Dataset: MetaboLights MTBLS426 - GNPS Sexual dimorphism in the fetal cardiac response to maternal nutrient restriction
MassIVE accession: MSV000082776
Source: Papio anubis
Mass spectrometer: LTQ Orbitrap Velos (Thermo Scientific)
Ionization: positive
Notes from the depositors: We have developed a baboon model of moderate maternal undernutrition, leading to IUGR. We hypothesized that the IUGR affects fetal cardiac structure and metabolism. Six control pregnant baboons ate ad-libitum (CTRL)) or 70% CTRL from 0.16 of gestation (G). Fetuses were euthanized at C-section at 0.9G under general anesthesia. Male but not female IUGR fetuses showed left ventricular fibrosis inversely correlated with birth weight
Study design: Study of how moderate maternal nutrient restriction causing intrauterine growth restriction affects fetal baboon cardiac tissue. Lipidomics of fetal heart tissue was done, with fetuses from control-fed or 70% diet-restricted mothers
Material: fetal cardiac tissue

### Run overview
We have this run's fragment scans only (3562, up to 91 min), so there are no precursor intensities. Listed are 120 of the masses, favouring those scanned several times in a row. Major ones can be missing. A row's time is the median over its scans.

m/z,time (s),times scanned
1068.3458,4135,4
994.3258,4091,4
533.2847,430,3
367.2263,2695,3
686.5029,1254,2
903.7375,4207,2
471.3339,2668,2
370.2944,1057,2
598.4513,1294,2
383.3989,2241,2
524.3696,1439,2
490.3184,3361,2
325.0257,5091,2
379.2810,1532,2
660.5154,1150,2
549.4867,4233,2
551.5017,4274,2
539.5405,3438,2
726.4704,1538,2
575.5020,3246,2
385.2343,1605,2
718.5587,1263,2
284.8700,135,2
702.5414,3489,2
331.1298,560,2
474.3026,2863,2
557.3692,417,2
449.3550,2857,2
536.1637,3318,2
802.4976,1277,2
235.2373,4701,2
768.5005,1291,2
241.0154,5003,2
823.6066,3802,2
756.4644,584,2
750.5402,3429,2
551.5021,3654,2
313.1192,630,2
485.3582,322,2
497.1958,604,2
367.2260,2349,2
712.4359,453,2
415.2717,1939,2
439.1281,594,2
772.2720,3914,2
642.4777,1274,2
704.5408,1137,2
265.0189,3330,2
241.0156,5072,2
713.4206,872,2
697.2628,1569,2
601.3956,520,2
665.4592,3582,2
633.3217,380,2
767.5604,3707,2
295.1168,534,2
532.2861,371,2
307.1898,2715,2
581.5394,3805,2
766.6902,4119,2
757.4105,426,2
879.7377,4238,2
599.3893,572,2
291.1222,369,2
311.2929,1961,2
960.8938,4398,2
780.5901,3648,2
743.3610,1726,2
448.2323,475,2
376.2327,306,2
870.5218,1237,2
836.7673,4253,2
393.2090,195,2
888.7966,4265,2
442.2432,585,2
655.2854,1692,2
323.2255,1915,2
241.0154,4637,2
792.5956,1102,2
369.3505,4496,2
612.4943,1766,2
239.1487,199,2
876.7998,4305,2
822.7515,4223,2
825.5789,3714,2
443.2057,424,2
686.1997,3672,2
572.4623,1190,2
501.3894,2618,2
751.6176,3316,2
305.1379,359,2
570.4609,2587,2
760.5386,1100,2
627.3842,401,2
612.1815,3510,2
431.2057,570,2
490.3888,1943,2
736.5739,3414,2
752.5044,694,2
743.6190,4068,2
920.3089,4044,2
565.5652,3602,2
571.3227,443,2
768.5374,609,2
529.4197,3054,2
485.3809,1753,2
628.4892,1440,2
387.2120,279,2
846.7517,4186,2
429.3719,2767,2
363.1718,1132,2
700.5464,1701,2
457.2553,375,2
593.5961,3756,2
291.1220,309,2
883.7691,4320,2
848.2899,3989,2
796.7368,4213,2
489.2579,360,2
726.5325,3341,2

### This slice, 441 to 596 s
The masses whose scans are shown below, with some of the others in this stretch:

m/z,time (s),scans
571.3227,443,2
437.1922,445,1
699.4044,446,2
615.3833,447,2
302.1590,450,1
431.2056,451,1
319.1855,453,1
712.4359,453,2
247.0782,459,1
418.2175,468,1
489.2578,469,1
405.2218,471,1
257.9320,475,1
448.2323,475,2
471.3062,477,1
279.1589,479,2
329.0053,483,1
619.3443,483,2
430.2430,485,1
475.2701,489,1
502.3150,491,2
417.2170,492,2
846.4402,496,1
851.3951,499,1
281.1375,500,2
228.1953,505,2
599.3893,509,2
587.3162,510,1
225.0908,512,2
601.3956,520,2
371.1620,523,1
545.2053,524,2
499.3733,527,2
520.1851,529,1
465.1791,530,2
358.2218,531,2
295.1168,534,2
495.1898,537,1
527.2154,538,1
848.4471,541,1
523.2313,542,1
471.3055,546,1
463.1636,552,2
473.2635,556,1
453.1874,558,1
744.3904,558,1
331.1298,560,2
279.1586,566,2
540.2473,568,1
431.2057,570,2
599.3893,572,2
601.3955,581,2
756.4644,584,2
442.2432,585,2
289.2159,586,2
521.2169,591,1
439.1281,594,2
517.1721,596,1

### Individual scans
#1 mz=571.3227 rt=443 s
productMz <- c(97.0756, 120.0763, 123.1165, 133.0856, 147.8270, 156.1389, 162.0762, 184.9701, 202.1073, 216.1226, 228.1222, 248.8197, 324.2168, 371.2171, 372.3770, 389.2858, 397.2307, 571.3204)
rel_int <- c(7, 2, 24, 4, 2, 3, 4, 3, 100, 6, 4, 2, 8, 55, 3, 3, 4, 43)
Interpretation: Fragments with one fitting formula: 123.1165 C9H15+, 97.0756 C5H9N2+.

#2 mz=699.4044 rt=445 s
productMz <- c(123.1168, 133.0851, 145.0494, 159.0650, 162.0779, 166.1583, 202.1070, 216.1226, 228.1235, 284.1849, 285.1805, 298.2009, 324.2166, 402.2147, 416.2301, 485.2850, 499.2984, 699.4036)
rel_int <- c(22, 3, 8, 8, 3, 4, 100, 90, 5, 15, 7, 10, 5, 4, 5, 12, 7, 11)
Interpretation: Fragments with one fitting formula: 123.1168 C9H15+. Candidate ion formulas, none certain: C35H59N2O12+ 0.09.

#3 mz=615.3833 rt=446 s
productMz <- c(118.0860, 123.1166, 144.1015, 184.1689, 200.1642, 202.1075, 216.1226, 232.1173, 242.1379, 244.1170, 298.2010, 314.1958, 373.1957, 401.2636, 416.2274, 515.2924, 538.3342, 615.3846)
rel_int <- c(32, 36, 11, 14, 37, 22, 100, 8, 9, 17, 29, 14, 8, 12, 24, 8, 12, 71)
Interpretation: Fragments with one fitting formula: 123.1166 C9H15+, 118.0860 C5H12NO2+. Candidate ion formulas, none certain: C31H55N2O10+ 0.34.

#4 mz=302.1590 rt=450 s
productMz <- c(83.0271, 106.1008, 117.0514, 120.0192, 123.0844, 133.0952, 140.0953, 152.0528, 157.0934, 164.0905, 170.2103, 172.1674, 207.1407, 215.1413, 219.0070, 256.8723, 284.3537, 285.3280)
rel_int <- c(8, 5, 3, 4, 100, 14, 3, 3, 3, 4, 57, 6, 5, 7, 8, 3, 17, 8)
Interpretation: Ion formula probably C14H24NO6+. This ion alone may not settle the call. Much of the strong signal is not assigned to this ion.

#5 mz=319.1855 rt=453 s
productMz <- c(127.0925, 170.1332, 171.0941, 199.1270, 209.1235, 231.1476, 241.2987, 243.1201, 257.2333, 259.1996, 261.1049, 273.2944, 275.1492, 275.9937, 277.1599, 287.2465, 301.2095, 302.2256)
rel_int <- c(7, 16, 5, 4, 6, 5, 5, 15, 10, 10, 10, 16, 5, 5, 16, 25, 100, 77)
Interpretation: Ion formula probably C14H27N2O6+. This ion alone may not settle the call. Much of the strong signal is not assigned to this ion.

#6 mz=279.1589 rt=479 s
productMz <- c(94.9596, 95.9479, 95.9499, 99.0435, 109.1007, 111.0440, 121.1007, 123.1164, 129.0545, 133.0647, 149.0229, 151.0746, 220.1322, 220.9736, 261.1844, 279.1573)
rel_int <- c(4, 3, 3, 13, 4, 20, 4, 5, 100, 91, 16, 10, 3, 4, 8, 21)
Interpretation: Ion C16H23O4+, likely [M+H]+ of C16H22O4; structure open. Confidence 0.95.
Candidates for C16H22O4 [M+H]+, with the chance of each:
- 24% Dibutyl phthalate, CCCCOC(=O)c1ccccc1C(=O)OCCCC
- 6% Diisobutyl phthalate, CC(C)COC(=O)c1ccccc1C(=O)OCC(C)C
- 70% something else
Peak formulas, by exact mass:
- 99.0435 = C5H7O2+
- 111.0440 = C6H7O2+
- 123.1164 = C9H15+
- 129.0545 = C6H9O3+
- 133.0647 = C9H9O+
- 149.0229 = C8H5O3+
- 151.0746 = C9H11O2+
- 279.1573 = precursor

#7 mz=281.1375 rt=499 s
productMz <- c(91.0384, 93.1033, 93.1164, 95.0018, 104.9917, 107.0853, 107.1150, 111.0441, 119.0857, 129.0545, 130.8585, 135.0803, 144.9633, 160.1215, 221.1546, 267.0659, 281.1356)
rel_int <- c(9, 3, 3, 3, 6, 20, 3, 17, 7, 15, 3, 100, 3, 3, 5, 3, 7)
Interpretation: The ion is C15H21O5+. Confidence 0.99.
Candidates for C15H22O6 [M+H-H2O]+, with the chance of each:
- 10% Cc1ccc(C2OC(CO)C(O)C(C(O)CO)O2)cc1C
- 5% Cc1ccc(C2OCC(O)C(C(O)C(O)CO)O2)cc1C
- 85% something else
Peak formulas, by exact mass:
- 91.0384 = C3H7O3+
- 107.0853 = C8H11+
- 111.0441 = C6H7O2+
- 119.0857 = C9H11+
- 129.0545 = C6H9O3+
- 135.0803 = C9H11O+
- 281.1356 = precursor

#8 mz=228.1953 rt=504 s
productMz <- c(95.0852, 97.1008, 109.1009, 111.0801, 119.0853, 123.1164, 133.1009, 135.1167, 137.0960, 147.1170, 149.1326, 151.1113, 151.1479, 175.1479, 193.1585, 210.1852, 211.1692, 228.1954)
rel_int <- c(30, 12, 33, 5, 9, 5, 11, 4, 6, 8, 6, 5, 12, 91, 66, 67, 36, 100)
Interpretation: The ion is C13H26NO2+. Confidence 1.00. Likely class: Fatty Acyls.
Peak formulas, by exact mass:
- 95.0852 = C7H11+
- 97.1008 = C7H13+
- 109.1009 = C8H13+
- 111.0801 = C7H11O+
- 119.0853 = C9H11+
- 123.1164 = C9H15+
- 133.1009 = C10H13+
- 135.1167 = C10H15+
- 147.1170 = C11H15+
- 149.1326 = C11H17+
- 151.1113 = C10H15O+
- 151.1479 = C11H19+ (loss of C2H7NO2)
- 175.1479 = C13H19+ (loss of 2 H2O + NH3)
- 193.1585 = C13H21O+ (loss of H2O + NH3)
- 210.1852 = C13H24NO+ (loss of H2O)
- 211.1692 = C13H23O2+ (loss of NH3)
- 228.1954 = precursor

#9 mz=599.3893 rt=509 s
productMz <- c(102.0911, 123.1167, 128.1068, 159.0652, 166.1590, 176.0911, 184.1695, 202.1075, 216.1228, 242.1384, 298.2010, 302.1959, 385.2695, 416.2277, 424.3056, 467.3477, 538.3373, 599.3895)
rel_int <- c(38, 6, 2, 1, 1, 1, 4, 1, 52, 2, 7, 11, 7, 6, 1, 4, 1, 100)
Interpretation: Fragments with one fitting formula: 123.1167 C9H15+. Candidate ion formulas, none certain: C31H55N2O9+ 0.46.

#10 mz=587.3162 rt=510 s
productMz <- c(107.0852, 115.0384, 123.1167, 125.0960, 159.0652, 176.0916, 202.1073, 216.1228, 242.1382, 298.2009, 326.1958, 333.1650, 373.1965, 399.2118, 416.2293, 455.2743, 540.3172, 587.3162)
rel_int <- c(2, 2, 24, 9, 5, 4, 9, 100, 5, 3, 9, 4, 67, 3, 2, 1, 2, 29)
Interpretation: Fragments with one fitting formula: 125.0960 C8H13O+, 123.1167 C9H15+. Candidate ion formulas, none certain: C28H47N2O11+ 0.34.

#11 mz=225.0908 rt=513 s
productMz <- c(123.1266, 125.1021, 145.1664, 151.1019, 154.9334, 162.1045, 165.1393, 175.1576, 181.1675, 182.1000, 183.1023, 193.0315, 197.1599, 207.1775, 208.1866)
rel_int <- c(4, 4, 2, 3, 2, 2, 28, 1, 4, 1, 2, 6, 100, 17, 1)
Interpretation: The ion is C15H13O2+. A better scan would help confirm this. Much of the strong signal is not assigned to this ion.

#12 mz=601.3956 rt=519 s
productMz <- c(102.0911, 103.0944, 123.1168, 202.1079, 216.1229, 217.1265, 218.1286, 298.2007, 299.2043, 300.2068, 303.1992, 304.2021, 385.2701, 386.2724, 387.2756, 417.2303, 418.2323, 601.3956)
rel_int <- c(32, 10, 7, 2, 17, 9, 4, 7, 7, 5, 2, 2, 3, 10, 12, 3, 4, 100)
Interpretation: Fragments with one fitting formula: 123.1168 C9H15+, 102.0911 C5H12NO+.

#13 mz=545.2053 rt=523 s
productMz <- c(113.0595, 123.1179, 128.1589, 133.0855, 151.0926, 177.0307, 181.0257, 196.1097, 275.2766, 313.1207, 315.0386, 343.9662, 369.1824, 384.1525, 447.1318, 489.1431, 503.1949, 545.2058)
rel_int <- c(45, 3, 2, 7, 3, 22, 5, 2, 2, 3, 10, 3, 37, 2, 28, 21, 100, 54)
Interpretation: Mass differences fit C2H2O to 503.1949, C4H8 to 489.1431. Fragments with one fitting formula: 113.0595 C6H9O2+.

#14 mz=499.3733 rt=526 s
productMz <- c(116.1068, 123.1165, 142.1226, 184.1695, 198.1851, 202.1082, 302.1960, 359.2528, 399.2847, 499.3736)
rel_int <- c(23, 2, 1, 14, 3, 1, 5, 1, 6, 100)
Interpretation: Ion C27H51N2O6+, likely [M+H]+ of C27H50N2O6; structure open. Confidence 0.94.
Peak formulas, by exact mass:
- 116.1068 = C6H14NO+
- 123.1165 = C9H15+
- 142.1226 = C8H16NO+
- 184.1695 = C11H22NO+
- 198.1851 = C12H24NO+
- 302.1960 = C15H28NO5+
- 359.2528 = C18H35N2O5+
- 399.2847 = C21H39N2O5+
- 499.3736 = precursor

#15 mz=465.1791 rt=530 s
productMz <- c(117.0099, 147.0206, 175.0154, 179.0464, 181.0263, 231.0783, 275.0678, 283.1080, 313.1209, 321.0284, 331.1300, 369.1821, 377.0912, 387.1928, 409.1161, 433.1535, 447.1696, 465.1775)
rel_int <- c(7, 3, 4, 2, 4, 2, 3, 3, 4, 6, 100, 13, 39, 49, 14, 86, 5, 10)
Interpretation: Mass differences fit CH4O to 433.1535, C4H8 to 409.1161. Candidate ion formulas, none certain: C20H35O8P2+ 0.63. If right, neutral C20H34O8P2, [M+H]+. Under C20H35O8P2+: assigned ions: 447.1696 C20H33O7P2+, 433.1535 C19H31O7P2+, 409.1161 C16H27O8P2+, 377.0912 C15H23O7P2+, 369.1821 C19H30O5P+, 321.0284 C11H15O7P2+, 313.1209 C15H22O5P+, 181.0263 C5H10O5P+.

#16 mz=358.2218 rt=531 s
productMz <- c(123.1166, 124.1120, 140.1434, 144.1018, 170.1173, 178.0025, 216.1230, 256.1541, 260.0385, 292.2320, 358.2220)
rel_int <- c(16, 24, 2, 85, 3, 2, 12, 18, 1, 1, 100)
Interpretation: Precursor ion composition C18H32NO6+; no structure assigned.
Peak formulas, by exact mass:
- 123.1166 = C9H15+
- 124.1120 = C8H14N+
- 144.1018 = C7H14NO2+
- 216.1230 = C10H18NO4+
- 256.1541 = C13H22NO4+
- 358.2220 = precursor

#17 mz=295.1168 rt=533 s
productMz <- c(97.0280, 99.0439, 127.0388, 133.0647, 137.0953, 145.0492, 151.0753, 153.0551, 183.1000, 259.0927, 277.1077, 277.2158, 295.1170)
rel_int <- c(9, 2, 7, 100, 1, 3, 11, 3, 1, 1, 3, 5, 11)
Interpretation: The ion is C15H19O6+. Confidence 1.00.
Peak formulas, by exact mass:
- 97.0280 = C5H5O2+
- 127.0388 = C6H7O3+
- 133.0647 = C9H9O+
- 151.0753 = C9H11O2+
- 295.1170 = precursor

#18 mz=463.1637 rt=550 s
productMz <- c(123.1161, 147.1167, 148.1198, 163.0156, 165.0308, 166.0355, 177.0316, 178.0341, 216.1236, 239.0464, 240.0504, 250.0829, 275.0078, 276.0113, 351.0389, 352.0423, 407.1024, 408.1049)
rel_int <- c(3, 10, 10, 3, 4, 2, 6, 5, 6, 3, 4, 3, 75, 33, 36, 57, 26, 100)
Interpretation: Mass differences fit C4H8 to 407.1024. Fragments with one fitting formula: 147.1167 C11H15+.

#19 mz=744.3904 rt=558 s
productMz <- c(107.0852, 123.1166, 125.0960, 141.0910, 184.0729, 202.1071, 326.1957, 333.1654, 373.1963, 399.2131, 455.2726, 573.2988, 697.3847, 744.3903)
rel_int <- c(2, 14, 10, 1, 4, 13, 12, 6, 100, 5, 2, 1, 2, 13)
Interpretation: Fragments with one fitting formula: 125.0960 C8H13O+, 123.1166 C9H15+. Candidate ion formulas, none certain: C33H63NO15P+ 0.17.

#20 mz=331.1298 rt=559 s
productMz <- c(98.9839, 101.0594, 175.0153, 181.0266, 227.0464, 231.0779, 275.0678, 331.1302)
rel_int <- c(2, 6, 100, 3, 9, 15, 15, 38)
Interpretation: Ion formula probably C15H24O6P+. Confidence 0.50.
Candidates for C15H23O6P [M+H]+, with the chance of each:
- 15% CCCCOP(=O)(OCC1(CO)COC1)Oc1ccccc1 (in silico)
- 85% something else
Peak formulas, by exact mass:
- 101.0594 = C5H9O2+
- 175.0153 = C6H8O4P+
- 227.0464 = C10H12O4P+
- 231.0779 = C10H16O4P+
- 275.0678 = C11H16O6P+ (loss of C4H8)
- 331.1302 = precursor

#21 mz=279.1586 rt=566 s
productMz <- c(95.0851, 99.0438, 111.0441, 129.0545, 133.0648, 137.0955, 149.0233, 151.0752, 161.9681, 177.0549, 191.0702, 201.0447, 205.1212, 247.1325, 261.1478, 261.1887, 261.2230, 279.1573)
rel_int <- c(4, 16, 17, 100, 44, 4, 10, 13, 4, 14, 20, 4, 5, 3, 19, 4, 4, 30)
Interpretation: The ion is C16H23O4+. Confidence 0.93. Likely class: Benzene and substituted derivatives. A better scan would help confirm this.
Peak formulas, by exact mass:
- 95.0851 = C7H11+
- 99.0438 = C5H7O2+
- 111.0441 = C6H7O2+
- 129.0545 = C6H9O3+
- 133.0648 = C9H9O+
- 137.0955 = C9H13O+
- 149.0233 = C8H5O3+
- 151.0752 = C9H11O2+
- 177.0549 = C10H9O3+
- 191.0702 = C11H11O3+ (loss of C5H12O)
- 205.1212 = C13H17O2+ (loss of C3H6O2)
- 261.1478 = C16H21O3+ (loss of H2O)
- 279.1573 = precursor

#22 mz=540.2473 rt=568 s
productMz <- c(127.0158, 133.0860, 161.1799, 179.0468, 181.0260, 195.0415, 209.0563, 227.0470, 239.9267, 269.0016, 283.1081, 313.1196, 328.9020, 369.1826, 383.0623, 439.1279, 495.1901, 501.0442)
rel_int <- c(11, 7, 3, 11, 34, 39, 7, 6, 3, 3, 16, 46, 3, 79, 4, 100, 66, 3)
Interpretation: Mass differences fit C2H7N to 495.1901. Fragments with one fitting formula: 133.0860 C6H13O3+.

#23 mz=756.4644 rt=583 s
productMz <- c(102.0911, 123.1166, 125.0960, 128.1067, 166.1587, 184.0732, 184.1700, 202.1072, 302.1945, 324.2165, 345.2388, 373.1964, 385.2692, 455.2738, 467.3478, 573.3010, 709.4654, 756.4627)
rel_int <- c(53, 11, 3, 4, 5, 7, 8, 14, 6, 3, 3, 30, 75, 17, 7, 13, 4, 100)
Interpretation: Fragments with one fitting formula: 166.1587 C11H20N+, 128.1067 C7H14NO+, 123.1166 C9H15+. Candidate ion formulas, none certain: C36H71NO13P+ 0.22.

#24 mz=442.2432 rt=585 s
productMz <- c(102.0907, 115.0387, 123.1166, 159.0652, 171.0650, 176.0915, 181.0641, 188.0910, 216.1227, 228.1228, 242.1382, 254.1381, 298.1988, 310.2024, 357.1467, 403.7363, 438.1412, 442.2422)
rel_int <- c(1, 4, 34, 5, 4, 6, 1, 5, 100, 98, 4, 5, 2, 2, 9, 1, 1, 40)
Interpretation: Candidate ion formulas, none certain: C22H36NO8+ 0.77. Under C22H36NO8+: assigned product ions: 254.1381 C13H20NO4+, 242.1382 C12H20NO4+, 228.1228 C11H18NO4+, 216.1227 C10H18NO4+, 188.0910 C8H14NO4+, 176.0915 C7H14NO4+, 171.0650 C8H11O4+, 159.0652 C7H11O4+, 123.1166 C9H15+, 115.0387 C5H7O3+.

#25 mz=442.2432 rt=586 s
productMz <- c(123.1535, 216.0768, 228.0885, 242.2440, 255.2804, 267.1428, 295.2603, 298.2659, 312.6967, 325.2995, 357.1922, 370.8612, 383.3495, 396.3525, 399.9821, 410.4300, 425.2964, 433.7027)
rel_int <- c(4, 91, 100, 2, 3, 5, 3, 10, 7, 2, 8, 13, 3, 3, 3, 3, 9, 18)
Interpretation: Ion formula probably C23H32N5O4+. Confidence 0.68.
Peak formulas, by exact mass:
- 216.0768 = C11H10N3O2+
- 228.0885 = C11H10N5O+
- 357.1922 = C19H25N4O3+ (loss of C4H7NO)

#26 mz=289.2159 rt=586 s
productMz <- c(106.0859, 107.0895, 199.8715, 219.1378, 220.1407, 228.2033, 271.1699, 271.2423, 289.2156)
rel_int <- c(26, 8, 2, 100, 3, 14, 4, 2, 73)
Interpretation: Ion formula probably C19H29O2+. Confidence 0.74.
Candidates for C19H28O2 [M+H]+, with the chance of each:
- 11% CCCOc1cc2c(cc1C(C)=O)C(C)(C)CCC2(C)C
- 89% something else
Peak formulas, by exact mass:
- 219.1378 = C14H19O2+ (loss of C5H10)
- 289.2156 = precursor

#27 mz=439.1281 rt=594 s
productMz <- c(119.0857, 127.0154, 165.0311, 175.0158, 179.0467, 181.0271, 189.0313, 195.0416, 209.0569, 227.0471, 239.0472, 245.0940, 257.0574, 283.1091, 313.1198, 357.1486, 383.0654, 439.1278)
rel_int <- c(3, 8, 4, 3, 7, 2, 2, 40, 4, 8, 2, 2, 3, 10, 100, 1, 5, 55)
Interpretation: Candidate ion formulas, none certain: C24H24O6P+ 0.22.

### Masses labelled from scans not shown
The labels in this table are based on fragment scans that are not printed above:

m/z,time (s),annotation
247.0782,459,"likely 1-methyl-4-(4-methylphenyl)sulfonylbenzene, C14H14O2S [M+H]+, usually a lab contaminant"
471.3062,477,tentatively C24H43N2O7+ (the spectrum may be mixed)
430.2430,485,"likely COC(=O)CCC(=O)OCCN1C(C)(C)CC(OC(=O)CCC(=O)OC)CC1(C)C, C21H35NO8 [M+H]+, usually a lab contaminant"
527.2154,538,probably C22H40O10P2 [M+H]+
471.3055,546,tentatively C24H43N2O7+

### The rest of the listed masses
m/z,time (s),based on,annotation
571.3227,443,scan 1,not assigned
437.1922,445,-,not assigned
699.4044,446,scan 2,not assigned
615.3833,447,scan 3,not assigned
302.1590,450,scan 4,tentatively C14H24NO6+ (the spectrum may be mixed)
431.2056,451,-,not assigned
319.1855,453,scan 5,tentatively C14H27N2O6+ (the spectrum may be mixed)
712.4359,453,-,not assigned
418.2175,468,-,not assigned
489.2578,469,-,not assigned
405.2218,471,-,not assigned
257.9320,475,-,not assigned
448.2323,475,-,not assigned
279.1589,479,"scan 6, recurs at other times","probably C16H22O4 [M+H]+ (perhaps background, or a peak's tail)"
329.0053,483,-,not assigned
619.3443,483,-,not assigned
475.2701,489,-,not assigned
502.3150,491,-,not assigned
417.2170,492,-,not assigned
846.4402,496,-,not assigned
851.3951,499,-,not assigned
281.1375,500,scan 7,C15H21O5+
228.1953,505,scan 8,C13H26NO2+
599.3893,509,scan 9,not assigned
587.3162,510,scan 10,not assigned
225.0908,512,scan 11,probably C15H13O2+ (the spectrum may be mixed)
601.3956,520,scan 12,not assigned
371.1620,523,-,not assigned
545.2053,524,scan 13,not assigned
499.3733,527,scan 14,probably C27H50N2O6 [M+H]+
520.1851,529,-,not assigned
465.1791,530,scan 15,not assigned
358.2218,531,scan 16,C18H32NO6+
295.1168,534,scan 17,C15H19O6+
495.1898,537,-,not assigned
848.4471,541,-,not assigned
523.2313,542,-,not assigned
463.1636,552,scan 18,not assigned
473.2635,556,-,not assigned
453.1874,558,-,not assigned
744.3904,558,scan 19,not assigned
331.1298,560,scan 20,tentatively C15H24O6P+
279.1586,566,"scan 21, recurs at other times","probably C16H23O4+ (perhaps background, or a peak's tail)"
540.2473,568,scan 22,not assigned
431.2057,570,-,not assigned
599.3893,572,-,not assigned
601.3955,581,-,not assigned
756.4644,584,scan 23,not assigned
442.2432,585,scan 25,tentatively C23H32N5O4+
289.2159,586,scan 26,tentatively C19H29O2+
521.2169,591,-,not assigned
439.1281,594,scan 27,not assigned
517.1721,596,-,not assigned